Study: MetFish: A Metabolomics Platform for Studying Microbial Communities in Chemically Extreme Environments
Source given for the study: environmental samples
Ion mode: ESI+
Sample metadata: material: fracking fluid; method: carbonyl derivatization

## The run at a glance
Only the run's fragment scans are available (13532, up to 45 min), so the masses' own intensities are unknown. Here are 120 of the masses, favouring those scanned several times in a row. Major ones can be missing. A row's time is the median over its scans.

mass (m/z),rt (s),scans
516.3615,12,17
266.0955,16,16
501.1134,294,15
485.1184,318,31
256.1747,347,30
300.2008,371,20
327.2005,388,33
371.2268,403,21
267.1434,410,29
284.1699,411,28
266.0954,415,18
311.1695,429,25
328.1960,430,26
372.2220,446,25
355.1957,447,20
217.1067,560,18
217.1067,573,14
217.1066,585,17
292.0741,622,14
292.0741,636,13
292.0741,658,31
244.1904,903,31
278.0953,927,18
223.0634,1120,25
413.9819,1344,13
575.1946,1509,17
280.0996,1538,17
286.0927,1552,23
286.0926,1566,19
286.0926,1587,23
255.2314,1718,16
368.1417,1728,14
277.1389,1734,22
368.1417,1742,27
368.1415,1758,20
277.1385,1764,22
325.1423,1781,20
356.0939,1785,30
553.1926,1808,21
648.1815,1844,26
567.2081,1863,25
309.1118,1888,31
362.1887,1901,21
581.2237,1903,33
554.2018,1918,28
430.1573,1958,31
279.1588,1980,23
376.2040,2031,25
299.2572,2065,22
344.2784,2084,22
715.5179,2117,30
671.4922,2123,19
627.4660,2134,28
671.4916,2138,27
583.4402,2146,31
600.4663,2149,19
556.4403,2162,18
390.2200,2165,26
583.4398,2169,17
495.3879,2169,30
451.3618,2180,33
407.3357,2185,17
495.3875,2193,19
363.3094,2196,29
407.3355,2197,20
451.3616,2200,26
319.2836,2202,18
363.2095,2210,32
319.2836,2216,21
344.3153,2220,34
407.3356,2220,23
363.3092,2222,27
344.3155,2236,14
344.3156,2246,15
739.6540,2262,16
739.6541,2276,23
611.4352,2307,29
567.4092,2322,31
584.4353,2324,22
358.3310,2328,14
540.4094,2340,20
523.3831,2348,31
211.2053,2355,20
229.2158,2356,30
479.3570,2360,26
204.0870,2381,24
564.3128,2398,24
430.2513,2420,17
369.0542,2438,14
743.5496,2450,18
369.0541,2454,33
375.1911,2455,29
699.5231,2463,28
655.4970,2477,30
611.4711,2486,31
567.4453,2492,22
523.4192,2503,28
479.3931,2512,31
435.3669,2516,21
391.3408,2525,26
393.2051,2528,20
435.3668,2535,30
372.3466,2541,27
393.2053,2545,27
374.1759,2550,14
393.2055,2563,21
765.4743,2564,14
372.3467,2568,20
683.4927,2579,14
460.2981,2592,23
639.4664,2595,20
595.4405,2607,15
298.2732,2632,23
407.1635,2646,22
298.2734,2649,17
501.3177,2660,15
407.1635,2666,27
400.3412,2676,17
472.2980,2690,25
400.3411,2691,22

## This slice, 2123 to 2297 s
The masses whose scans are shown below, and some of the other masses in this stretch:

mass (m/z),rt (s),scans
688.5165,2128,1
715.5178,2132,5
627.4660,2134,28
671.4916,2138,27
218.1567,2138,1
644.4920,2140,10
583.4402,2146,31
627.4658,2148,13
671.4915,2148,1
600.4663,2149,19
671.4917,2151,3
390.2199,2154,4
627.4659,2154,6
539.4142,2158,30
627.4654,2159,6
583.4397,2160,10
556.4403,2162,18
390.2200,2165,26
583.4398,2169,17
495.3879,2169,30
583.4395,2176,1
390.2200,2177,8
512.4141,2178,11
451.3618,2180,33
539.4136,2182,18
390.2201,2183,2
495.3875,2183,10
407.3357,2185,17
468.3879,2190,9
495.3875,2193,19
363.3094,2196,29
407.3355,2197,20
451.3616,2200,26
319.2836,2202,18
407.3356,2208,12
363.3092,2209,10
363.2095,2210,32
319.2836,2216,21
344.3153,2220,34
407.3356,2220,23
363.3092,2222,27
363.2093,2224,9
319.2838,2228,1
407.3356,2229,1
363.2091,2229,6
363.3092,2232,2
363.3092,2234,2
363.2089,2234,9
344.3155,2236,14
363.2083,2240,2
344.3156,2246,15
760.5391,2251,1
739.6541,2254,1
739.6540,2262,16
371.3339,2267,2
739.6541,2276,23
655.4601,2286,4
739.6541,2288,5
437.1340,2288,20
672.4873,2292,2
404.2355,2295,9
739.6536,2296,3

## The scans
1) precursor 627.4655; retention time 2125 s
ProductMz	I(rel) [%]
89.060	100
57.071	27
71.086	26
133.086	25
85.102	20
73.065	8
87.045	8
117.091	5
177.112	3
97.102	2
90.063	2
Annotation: [M+H]+ of C32H66O11; a weak lead is CCCCCCCCCCCCOCCOCCOCCOCCOCCOCCOCCOCCOCCOCCO or something close to it. Class: Organooxygen compounds.
Assigned peaks: m/z 133.086 C6H13O3+ | m/z 117.091 C6H13O2+ | m/z 89.060 C4H9O2+ | m/z 87.045 C4H7O2+ | m/z 85.102 C6H13+ | m/z 73.065 C4H9O+ | m/z 71.086 C5H11+ | m/z 57.071 C4H9+
Possible structures for C32H66O11 [M+H]+ (probability): CCCCCCCCCCCCOCCOCCOCCOCCOCCOCCOCCOCCOCCOCCO: 0.32 | CC(C)CC(C)CC(CC(C)C)OCCOCCOCCOCCOCCOCCOCCOCCOCCOCCO: 0.05 | something else: 0.63

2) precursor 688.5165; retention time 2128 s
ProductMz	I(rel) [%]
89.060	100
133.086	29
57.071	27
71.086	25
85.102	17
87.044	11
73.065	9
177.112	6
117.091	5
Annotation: Likely formula C34H70O12 ([M+NH4]+, ion C34H74NO12+). Class: Organooxygen compounds.
Assigned peaks: m/z 177.112 C8H17O4+ | m/z 133.086 C6H13O3+ | m/z 117.091 C6H13O2+ | m/z 89.060 C4H9O2+ | m/z 87.044 C4H7O2+ | m/z 85.102 C6H13+ | m/z 73.065 C4H9O+ | m/z 71.086 C5H11+ | m/z 57.071 C4H9+

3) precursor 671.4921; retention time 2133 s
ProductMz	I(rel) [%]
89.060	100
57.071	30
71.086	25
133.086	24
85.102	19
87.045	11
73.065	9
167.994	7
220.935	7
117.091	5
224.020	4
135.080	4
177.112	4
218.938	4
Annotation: Ion formula C34H71O12+; adduct and structure open.
Assigned peaks: m/z 133.086 C6H13O3+ | m/z 117.091 C6H13O2+ | m/z 89.060 C4H9O2+ | m/z 87.045 C4H7O2+ | m/z 85.102 C6H13+ | m/z 73.065 C4H9O+ | m/z 71.086 C5H11+ | m/z 57.071 C4H9+

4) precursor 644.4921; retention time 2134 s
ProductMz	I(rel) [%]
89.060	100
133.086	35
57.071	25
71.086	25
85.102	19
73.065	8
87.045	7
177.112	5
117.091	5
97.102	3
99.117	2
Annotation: [M+NH4]+ of C32H66O11; a weak lead is CCCCCCCCCCCCOCCOCCOCCOCCOCCOCCOCCOCCOCCOCCO or something close to it. Class: Organooxygen compounds.
Assigned peaks: m/z 177.112 C8H17O4+ | m/z 133.086 C6H13O3+ | m/z 117.091 C6H13O2+ | m/z 89.060 C4H9O2+ | m/z 87.045 C4H7O2+ | m/z 85.102 C6H13+ | m/z 73.065 C4H9O+ | m/z 71.086 C5H11+ | m/z 57.071 C4H9+
Possible structures for C32H66O11 [M+NH4]+ (probability): CCCCCCCCCCCCOCCOCCOCCOCCOCCOCCOCCOCCOCCOCCO: 0.33 | something else: 0.67

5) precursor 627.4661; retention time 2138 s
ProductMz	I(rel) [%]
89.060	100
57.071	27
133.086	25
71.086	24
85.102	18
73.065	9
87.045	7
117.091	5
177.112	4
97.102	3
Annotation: [M+H]+ of C32H66O11; a weak lead is CCCCCCCCCCCCOCCOCCOCCOCCOCCOCCOCCOCCOCCOCCO or something close to it. Class: Organooxygen compounds.
Assigned peaks: m/z 133.086 C6H13O3+ | m/z 117.091 C6H13O2+ | m/z 89.060 C4H9O2+ | m/z 87.045 C4H7O2+ | m/z 85.102 C6H13+ | m/z 73.065 C4H9O+ | m/z 71.086 C5H11+ | m/z 57.071 C4H9+
Possible structures for C32H66O11 [M+H]+ (probability): CCCCCCCCCCCCOCCOCCOCCOCCOCCOCCOCCOCCOCCOCCO: 0.32 | CC(C)CC(C)CC(CC(C)C)OCCOCCOCCOCCOCCOCCOCCOCCOCCOCCO: 0.05 | something else: 0.63

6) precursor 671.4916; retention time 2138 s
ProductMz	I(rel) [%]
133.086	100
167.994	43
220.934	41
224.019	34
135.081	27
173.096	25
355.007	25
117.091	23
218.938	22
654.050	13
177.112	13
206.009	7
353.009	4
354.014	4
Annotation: Likely formula C34H70O12 ([M+H]+, ion C34H71O12+). Class: Organooxygen compounds.
Assigned peaks: m/z 177.112 C8H17O4+ | m/z 173.096 C12H13O+ | m/z 135.081 C9H11O+ | m/z 133.086 C6H13O3+ | m/z 117.091 C6H13O2+
Possible structures for C34H70O12 [M+H]+ (probability): CCCCCCCCCCCCOCCOCCOCCOCCOCCOCCOCCOCCOCCOCCOCCO: 0.47 | something else: 0.53

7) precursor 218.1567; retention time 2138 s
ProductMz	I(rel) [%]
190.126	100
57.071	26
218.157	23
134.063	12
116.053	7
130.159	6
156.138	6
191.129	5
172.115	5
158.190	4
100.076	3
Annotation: Tentatively O-ethyl N,N-dibutylcarbamothioate, CCCCN(CCCC)C(=S)OCC (C11H23NOS, [M+H]+). Class: Organonitrogen compounds.
Assigned peaks: m/z 218.157 C11H24NOS+ precursor | m/z 190.126 C9H20NOS+ loss of C2H4 | m/z 172.115 C9H18NS+ loss of C2H6O | m/z 158.190 C10H24N+ loss of COS | m/z 156.138 C9H18NO+ loss of C2H6S | m/z 134.063 C5H12NOS+ loss of C6H12 | m/z 130.159 C8H20N+ loss of C3H4OS | m/z 116.053 C5H10NS+ | m/z 57.071 C4H9+
Possible structures for C11H23NOS [M+H]+ (probability): O-ethyl N,N-dibutylcarbamothioate, CCCCN(CCCC)C(=S)OCC: 0.59 | Butylate, CCSC(=O)N(CC(C)C)CC(C)C: 0.09 | O-ethyl N,N-bis(2-methylpropyl)carbamothioate, CCOC(=S)N(CC(C)C)CC(C)C: 0.04 | S-ethyl N,N-dibutylcarbamothioate, CCCCN(CCCC)C(=O)SCC: 0.04 | something else: 0.24

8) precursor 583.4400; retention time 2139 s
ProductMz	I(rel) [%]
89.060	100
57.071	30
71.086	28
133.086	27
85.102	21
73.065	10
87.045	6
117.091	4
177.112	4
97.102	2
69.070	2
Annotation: Polidocanol, CCCCCCCCCCCCOCCOCCOCCOCCOCCOCCOCCOCCOCCO or a close isomer (C30H62O10, [M+H]+). Class: Organooxygen compounds.
Assigned peaks: m/z 133.086 C6H13O3+ | m/z 117.091 C6H13O2+ | m/z 89.060 C4H9O2+ | m/z 87.045 C4H7O2+ | m/z 85.102 C6H13+ | m/z 73.065 C4H9O+ | m/z 71.086 C5H11+ | m/z 57.071 C4H9+
Possible structures for C30H62O10 [M+H]+ (probability): Polidocanol, CCCCCCCCCCCCOCCOCCOCCOCCOCCOCCOCCOCCOCCO: 0.43 | something else: 0.57

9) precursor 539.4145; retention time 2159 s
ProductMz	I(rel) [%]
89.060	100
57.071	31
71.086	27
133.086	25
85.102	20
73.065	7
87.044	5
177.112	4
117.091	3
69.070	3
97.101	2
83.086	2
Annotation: [M+H]+ of C28H58O9; a weak lead is Octaethylene glycol monododecyl ether, CCCCCCCCCCCCOCCOCCOCCOCCOCCOCCOCCOCCO or something close to it. Class: Organooxygen compounds.
Assigned peaks: m/z 133.086 C6H13O3+ | m/z 89.060 C4H9O2+ | m/z 87.044 C4H7O2+ | m/z 85.102 C6H13+ | m/z 73.065 C4H9O+ | m/z 71.086 C5H11+ | m/z 57.071 C4H9+
Possible structures for C28H58O9 [M+H]+ (probability): Octaethylene glycol monododecyl ether, CCCCCCCCCCCCOCCOCCOCCOCCOCCOCCOCCOCCO: 0.42 | something else: 0.58

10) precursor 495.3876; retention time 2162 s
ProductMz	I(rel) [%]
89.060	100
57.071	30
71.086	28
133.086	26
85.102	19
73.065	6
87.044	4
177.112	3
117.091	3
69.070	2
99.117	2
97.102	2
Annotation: [M+H]+ of C26H54O8; a weak lead is Dodecylheptaglycol, CCCCCCCCCCCCOCCOCCOCCOCCOCCOCCOCCO or something close to it. Class: Organooxygen compounds.
Assigned peaks: m/z 133.086 C6H13O3+ | m/z 89.060 C4H9O2+ | m/z 87.044 C4H7O2+ | m/z 85.102 C6H13+ | m/z 73.065 C4H9O+ | m/z 71.086 C5H11+ | m/z 57.071 C4H9+
Possible structures for C26H54O8 [M+H]+ (probability): Dodecylheptaglycol, CCCCCCCCCCCCOCCOCCOCCOCCOCCOCCOCCO: 0.32 | something else: 0.68

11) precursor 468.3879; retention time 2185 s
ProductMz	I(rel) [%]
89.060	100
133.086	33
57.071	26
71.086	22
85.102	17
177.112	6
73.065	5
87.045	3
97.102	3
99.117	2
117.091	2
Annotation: [M+NH4]+ of C24H50O7; a weak lead is Hexaethylene glycol monododecyl ether, CCCCCCCCCCCCOCCOCCOCCOCCOCCOCCO or something close to it. Class: Organooxygen compounds.
Assigned peaks: m/z 85.102 C6H13+ | m/z 73.065 C4H9O+ | m/z 71.086 C5H11+ | m/z 57.071 C4H9+
Possible structures for C24H50O7 [M+NH4]+ (probability): Hexaethylene glycol monododecyl ether, CCCCCCCCCCCCOCCOCCOCCOCCOCCOCCO: 0.34 | something else: 0.66

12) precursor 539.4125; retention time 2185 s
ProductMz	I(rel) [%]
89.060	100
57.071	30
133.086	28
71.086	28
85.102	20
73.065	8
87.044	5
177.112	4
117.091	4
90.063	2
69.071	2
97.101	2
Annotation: [M+H]+ of C28H58O9; a weak lead is Octaethylene glycol monododecyl ether, CCCCCCCCCCCCOCCOCCOCCOCCOCCOCCOCCOCCO or something close to it. Class: Organooxygen compounds.
Assigned peaks: m/z 133.086 C6H13O3+ | m/z 89.060 C4H9O2+ | m/z 87.044 C4H7O2+ | m/z 85.102 C6H13+ | m/z 73.065 C4H9O+ | m/z 71.086 C5H11+ | m/z 57.071 C4H9+
Possible structures for C28H58O9 [M+H]+ (probability): Octaethylene glycol monododecyl ether, CCCCCCCCCCCCOCCOCCOCCOCCOCCOCCOCCOCCO: 0.42 | something else: 0.58

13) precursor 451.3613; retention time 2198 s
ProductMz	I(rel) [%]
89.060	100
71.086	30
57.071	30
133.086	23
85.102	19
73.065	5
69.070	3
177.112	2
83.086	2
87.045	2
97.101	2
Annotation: Ion formula C24H51O7+; adduct and structure open.
Assigned peaks: m/z 85.102 C6H13+ | m/z 73.065 C4H9O+ | m/z 71.086 C5H11+ | m/z 57.071 C4H9+

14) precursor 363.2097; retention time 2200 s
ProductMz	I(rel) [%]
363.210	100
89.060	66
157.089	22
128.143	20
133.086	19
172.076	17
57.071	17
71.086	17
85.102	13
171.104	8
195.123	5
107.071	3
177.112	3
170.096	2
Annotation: [M+H]+ of C20H30N2O2S; a weak lead is N,N-dibutyl-5-(dimethylamino)naphthalene-1-sulfonamide, CCCCN(CCCC)S(=O)(=O)c1cccc2c(N(C)C)cccc12 or something close to it. Class: Naphthalenes.
Assigned peaks: m/z 363.210 C20H31N2O2S+ precursor | m/z 172.076 C11H10NO+ | m/z 157.089 C11H11N+• | m/z 128.143 C8H18N+ | m/z 85.102 C6H13+ | m/z 71.086 C5H11+ | m/z 57.071 C4H9+
Possible structures for C20H30N2O2S [M+H]+ (probability): N,N-dibutyl-5-(dimethylamino)naphthalene-1-sulfonamide, CCCCN(CCCC)S(=O)(=O)c1cccc2c(N(C)C)cccc12: 0.30 | 5-(dimethylamino)-N-octylnaphthalene-1-sulfonamide, CCCCCCCCNS(=O)(=O)c1cccc2c(N(C)C)cccc12: 0.18 | something else: 0.52

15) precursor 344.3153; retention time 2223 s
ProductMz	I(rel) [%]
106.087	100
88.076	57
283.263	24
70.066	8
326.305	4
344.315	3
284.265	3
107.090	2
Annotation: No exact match. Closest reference: Lauryl diethanolamide, CCCCCCCCCCCC(=O)N(CCO)CCO ([M+H]+ 288.2533), shifted by +56.0626 (+C4H8). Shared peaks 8, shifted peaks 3. That gives C20H41NO3 ([M+H]+). Suggests C4H8 more (longer chain).
Assigned peaks: m/z 344.315 C20H42NO3+ precursor | m/z 326.305 C20H40NO2+ loss of H2O | m/z 106.087 C4H12NO2+ | m/z 88.076 C4H10NO+ | m/z 70.066 C4H8N+

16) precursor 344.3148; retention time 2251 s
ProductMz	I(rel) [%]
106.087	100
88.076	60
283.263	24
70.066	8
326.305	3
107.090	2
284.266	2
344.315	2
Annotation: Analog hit: Lauryl diethanolamide | CCCCCCCCCCCC(=O)N(CCO)CCO | [M+H]+ | delta +56.0626 | +C4H8. (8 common, 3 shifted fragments) Formula C20H41NO3, [M+H]+. Likely change: C4H8 more (longer chain).
Assigned peaks: m/z 344.315 C20H42NO3+ precursor | m/z 106.087 C4H12NO2+ | m/z 88.076 C4H10NO+ | m/z 70.066 C4H8N+

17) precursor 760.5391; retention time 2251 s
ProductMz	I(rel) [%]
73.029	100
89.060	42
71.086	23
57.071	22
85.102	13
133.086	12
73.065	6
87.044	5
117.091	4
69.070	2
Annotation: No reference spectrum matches. Formula: undetermined. Small ions: 89.060 C4H9O2+, 85.102 C6H13+, 73.065 C4H9O+, 73.029 C3H5O2+, 71.086 C5H11+, 57.071 C4H9+.

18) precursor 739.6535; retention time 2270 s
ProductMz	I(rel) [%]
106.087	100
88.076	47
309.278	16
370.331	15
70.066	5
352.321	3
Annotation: Ion formula C44H87N2O6+; adduct and structure open.
Assigned peaks: m/z 106.087 C4H12NO2+ | m/z 88.076 C4H10NO+ | m/z 70.066 C4H8N+

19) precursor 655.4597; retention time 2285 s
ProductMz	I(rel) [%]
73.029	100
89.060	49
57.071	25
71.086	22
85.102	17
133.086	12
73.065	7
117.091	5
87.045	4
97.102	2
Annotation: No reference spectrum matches. Candidate ion formulas, none certain: C33H67O12+ 0.47. Small ions: 89.060 C4H9O2+, 85.102 C6H13+, 73.065 C4H9O+, 73.029 C3H5O2+, 71.086 C5H11+, 57.071 C4H9+.

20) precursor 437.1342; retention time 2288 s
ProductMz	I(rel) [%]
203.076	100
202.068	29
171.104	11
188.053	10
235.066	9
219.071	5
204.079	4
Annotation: Likely formula C24H24N2O2S2 ([M+H]+, ion C24H25N2O2S2+).
Assigned peaks: m/z 203.076 C12H13NS+• | m/z 202.068 C12H12NS+ | m/z 188.053 C11H10NS+
Possible structures for C24H24N2O2S2 [M+H]+ (probability): CN(C)c1cccc2c(SS(=O)(=O)c3cccc4c(N(C)C)cccc34)cccc12 (in silico): 0.15 | something else: 0.85

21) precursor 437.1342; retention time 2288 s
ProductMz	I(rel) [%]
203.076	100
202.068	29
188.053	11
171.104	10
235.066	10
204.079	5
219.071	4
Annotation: Likely formula C24H24N2O2S2 ([M+H]+, ion C24H25N2O2S2+).
Assigned peaks: m/z 203.076 C12H13NS+• | m/z 202.068 C12H12NS+ | m/z 188.053 C11H10NS+
Possible structures for C24H24N2O2S2 [M+H]+ (probability): CN(C)c1cccc2c(SS(=O)(=O)c3cccc4c(N(C)C)cccc34)cccc12 (in silico): 0.15 | something else: 0.85

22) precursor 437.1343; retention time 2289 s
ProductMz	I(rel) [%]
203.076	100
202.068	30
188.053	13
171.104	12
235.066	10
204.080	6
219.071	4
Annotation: Likely formula C24H24N2O2S2 ([M+H]+, ion C24H25N2O2S2+).
Assigned peaks: m/z 235.066 C12H13NO2S+• | m/z 203.076 C12H13NS+• | m/z 202.068 C12H12NS+ | m/z 188.053 C11H10NS+
Possible structures for C24H24N2O2S2 [M+H]+ (probability): CN(C)c1cccc2c(SS(=O)(=O)c3cccc4c(N(C)C)cccc34)cccc12 (in silico): 0.15 | something else: 0.85

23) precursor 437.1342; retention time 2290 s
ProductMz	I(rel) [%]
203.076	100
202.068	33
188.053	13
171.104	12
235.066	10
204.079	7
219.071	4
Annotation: Likely formula C24H24N2O2S2 ([M+H]+, ion C24H25N2O2S2+).
Assigned peaks: m/z 203.076 C12H13NS+• | m/z 202.068 C12H12NS+ | m/z 188.053 C11H10NS+
Possible structures for C24H24N2O2S2 [M+H]+ (probability): CN(C)c1cccc2c(SS(=O)(=O)c3cccc4c(N(C)C)cccc34)cccc12 (in silico): 0.15 | something else: 0.85

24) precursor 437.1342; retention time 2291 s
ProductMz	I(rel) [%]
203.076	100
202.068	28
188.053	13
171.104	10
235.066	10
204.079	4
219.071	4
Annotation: Likely formula C24H24N2O2S2 ([M+H]+, ion C24H25N2O2S2+).
Assigned peaks: m/z 203.076 C12H13NS+• | m/z 202.068 C12H12NS+ | m/z 188.053 C11H10NS+
Possible structures for C24H24N2O2S2 [M+H]+ (probability): CN(C)c1cccc2c(SS(=O)(=O)c3cccc4c(N(C)C)cccc34)cccc12 (in silico): 0.15 | something else: 0.85

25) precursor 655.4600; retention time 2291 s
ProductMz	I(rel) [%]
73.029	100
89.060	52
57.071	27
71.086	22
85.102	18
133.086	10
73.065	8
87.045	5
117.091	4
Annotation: Ion formula probably C33H67O12+. This ion alone may not settle the call.
Assigned peaks: m/z 133.086 C6H13O3+ | m/z 117.091 C6H13O2+ | m/z 89.060 C4H9O2+ | m/z 87.045 C4H7O2+ | m/z 85.102 C6H13+ | m/z 73.065 C4H9O+ | m/z 73.029 C3H5O2+ | m/z 71.086 C5H11+ | m/z 57.071 C4H9+

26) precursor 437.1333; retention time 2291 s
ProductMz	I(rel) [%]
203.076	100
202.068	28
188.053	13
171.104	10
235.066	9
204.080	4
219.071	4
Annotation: Likely formula C24H24N2O2S2 ([M+H]+, ion C24H25N2O2S2+).
Assigned peaks: m/z 203.076 C12H13NS+• | m/z 202.068 C12H12NS+ | m/z 188.053 C11H10NS+
Possible structures for C24H24N2O2S2 [M+H]+ (probability): CN(C)c1cccc2c(SS(=O)(=O)c3cccc4c(N(C)C)cccc34)cccc12 (in silico): 0.15 | something else: 0.85

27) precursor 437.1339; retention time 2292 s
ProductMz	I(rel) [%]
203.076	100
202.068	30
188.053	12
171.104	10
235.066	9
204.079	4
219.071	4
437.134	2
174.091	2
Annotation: Likely formula C24H24N2O2S2 ([M+H]+, ion C24H25N2O2S2+).
Assigned peaks: m/z 437.134 C24H25N2O2S2+ precursor | m/z 203.076 C12H13NS+• | m/z 202.068 C12H12NS+ | m/z 188.053 C11H10NS+
Possible structures for C24H24N2O2S2 [M+H]+ (probability): CN(C)c1cccc2c(SS(=O)(=O)c3cccc4c(N(C)C)cccc34)cccc12 (in silico): 0.15 | something else: 0.85

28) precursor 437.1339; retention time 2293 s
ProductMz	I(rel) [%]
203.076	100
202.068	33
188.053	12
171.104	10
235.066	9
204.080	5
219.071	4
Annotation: Likely formula C24H24N2O2S2 ([M+H]+, ion C24H25N2O2S2+).
Assigned peaks: m/z 203.076 C12H13NS+• | m/z 202.068 C12H12NS+ | m/z 188.053 C11H10NS+
Possible structures for C24H24N2O2S2 [M+H]+ (probability): CN(C)c1cccc2c(SS(=O)(=O)c3cccc4c(N(C)C)cccc34)cccc12 (in silico): 0.15 | something else: 0.85

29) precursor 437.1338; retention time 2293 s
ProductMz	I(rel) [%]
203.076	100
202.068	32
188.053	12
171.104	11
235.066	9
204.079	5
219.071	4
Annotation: Likely formula C24H24N2O2S2 ([M+H]+, ion C24H25N2O2S2+).
Assigned peaks: m/z 203.076 C12H13NS+• | m/z 202.068 C12H12NS+ | m/z 188.053 C11H10NS+
Possible structures for C24H24N2O2S2 [M+H]+ (probability): CN(C)c1cccc2c(SS(=O)(=O)c3cccc4c(N(C)C)cccc34)cccc12 (in silico): 0.15 | something else: 0.85

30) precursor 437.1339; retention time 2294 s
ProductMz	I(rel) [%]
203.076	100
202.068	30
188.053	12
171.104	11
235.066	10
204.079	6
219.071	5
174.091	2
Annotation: Likely formula C24H24N2O2S2 ([M+H]+, ion C24H25N2O2S2+).
Assigned peaks: m/z 203.076 C12H13NS+• | m/z 202.068 C12H12NS+ | m/z 188.053 C11H10NS+
Possible structures for C24H24N2O2S2 [M+H]+ (probability): CN(C)c1cccc2c(SS(=O)(=O)c3cccc4c(N(C)C)cccc34)cccc12 (in silico): 0.15 | something else: 0.85

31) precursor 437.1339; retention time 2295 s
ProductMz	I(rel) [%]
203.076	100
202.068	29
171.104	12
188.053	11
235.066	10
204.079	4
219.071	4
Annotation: Likely formula C24H24N2O2S2 ([M+H]+, ion C24H25N2O2S2+).
Assigned peaks: m/z 203.076 C12H13NS+• | m/z 202.068 C12H12NS+ | m/z 188.053 C11H10NS+
Possible structures for C24H24N2O2S2 [M+H]+ (probability): CN(C)c1cccc2c(SS(=O)(=O)c3cccc4c(N(C)C)cccc34)cccc12 (in silico): 0.15 | something else: 0.85

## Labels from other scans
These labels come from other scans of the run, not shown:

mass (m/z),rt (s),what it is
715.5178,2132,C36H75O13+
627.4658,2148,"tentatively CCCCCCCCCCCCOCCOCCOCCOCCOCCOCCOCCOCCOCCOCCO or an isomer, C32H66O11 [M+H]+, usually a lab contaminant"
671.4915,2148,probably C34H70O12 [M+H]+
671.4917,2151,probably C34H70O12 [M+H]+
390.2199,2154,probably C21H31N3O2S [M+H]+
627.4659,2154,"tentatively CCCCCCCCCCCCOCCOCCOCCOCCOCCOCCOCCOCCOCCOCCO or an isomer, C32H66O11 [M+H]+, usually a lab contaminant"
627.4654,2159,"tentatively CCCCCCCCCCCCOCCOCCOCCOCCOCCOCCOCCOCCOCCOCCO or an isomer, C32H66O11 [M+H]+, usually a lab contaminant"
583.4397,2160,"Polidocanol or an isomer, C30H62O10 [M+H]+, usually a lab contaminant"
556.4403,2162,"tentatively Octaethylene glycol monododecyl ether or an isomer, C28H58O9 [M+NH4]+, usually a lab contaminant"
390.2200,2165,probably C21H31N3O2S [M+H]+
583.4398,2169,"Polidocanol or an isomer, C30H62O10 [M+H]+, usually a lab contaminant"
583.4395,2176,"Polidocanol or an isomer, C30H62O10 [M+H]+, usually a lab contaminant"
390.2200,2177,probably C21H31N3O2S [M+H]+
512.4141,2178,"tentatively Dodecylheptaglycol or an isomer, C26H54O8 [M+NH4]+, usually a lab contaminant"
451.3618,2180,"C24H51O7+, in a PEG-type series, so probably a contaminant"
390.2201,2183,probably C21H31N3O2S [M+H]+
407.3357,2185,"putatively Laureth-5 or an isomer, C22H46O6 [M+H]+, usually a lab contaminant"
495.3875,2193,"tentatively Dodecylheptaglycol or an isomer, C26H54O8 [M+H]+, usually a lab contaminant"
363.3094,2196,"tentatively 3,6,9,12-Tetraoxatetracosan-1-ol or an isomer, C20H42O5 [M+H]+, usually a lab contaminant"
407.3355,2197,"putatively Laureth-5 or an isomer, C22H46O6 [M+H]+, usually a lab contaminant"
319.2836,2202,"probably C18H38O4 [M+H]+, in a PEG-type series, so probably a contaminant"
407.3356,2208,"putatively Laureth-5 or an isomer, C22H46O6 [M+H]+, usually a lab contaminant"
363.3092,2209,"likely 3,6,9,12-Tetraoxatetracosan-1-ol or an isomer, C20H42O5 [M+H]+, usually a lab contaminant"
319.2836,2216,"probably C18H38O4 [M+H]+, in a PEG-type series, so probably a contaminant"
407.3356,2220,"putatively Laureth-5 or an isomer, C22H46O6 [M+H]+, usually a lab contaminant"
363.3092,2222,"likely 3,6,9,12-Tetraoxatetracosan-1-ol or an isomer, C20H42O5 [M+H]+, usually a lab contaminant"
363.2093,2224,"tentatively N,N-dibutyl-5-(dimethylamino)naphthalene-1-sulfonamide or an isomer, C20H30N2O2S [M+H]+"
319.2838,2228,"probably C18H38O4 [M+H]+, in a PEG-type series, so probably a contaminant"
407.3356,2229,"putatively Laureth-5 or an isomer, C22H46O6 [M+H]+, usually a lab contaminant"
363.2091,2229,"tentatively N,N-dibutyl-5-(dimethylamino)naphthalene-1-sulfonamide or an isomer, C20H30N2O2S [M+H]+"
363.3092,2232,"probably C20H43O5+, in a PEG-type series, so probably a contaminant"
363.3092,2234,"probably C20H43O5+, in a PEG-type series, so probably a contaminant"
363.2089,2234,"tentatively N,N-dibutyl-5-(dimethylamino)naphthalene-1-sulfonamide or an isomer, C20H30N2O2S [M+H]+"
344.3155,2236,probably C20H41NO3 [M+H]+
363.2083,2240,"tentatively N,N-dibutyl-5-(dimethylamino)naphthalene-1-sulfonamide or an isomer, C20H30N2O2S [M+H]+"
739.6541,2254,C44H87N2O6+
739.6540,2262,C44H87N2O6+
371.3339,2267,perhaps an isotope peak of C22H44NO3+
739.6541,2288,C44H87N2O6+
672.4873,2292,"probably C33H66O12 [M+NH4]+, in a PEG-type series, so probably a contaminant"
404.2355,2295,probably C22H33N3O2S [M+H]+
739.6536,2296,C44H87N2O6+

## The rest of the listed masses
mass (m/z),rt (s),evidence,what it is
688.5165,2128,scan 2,"probably C34H70O12 [M+NH4]+, in a PEG-type series, so probably a contaminant"
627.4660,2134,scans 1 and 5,"tentatively CCCCCCCCCCCCOCCOCCOCCOCCOCCOCCOCCOCCOCCOCCO or an isomer, C32H66O11 [M+H]+, usually a lab contaminant"
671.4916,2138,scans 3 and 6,probably C34H70O12 [M+H]+
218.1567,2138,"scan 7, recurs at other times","tentatively O-ethyl N,N-dibutylcarbamothioate, C11H23NOS [M+H]+ (perhaps background, or a peak's tail)"
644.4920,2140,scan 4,"tentatively CCCCCCCCCCCCOCCOCCOCCOCCOCCOCCOCCOCCOCCOCCO or an isomer, C32H66O11 [M+NH4]+, usually a lab contaminant"
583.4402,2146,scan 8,"Polidocanol or an isomer, C30H62O10 [M+H]+, usually a lab contaminant"
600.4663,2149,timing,"probably [M+NH4]+ of the molecule that gives 583.4402 (Polidocanol or an isomer), usually a lab contaminant"
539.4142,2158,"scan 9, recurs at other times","tentatively Octaethylene glycol monododecyl ether or an isomer, C28H58O9 [M+H]+, usually a lab contaminant (perhaps background, or a peak's tail)"
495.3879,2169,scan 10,"tentatively Dodecylheptaglycol or an isomer, C26H54O8 [M+H]+, usually a lab contaminant"
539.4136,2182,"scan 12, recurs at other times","tentatively Octaethylene glycol monododecyl ether or an isomer, C28H58O9 [M+H]+, usually a lab contaminant (perhaps background, or a peak's tail)"
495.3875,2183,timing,"probably [M+H]+ of the molecule that gives 512.4141 (tentatively Dodecylheptaglycol or an isomer), usually a lab contaminant"
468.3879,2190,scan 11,"tentatively Hexaethylene glycol monododecyl ether or an isomer, C24H50O7 [M+NH4]+, usually a lab contaminant"
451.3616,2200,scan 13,"C24H51O7+, in a PEG-type series, so probably a contaminant"
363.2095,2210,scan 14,"tentatively N,N-dibutyl-5-(dimethylamino)naphthalene-1-sulfonamide or an isomer, C20H30N2O2S [M+H]+"
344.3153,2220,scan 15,probably C20H41NO3 [M+H]+
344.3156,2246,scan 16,probably C20H41NO3 [M+H]+
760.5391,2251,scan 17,unknown
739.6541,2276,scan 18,C44H87N2O6+
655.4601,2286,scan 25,"tentatively C33H67O12+, in a PEG-type series, so probably a contaminant"
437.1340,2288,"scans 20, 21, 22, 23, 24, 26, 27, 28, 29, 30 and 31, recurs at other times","probably C24H24N2O2S2 [M+H]+ (perhaps background, or a peak's tail)"

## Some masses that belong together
- At 2146 s, 2 masses probably come from one molecule, Polidocanol or an isomer (C30H62O10), usually a lab contaminant: 583.4402 [M+H]+ and 600.4663 [M+NH4]+.
- At 2178 s, 2 masses probably come from one molecule, tentatively Dodecylheptaglycol or an isomer (C26H54O8), usually a lab contaminant: 512.4141 [M+NH4]+ and 495.3875 [M+H]+.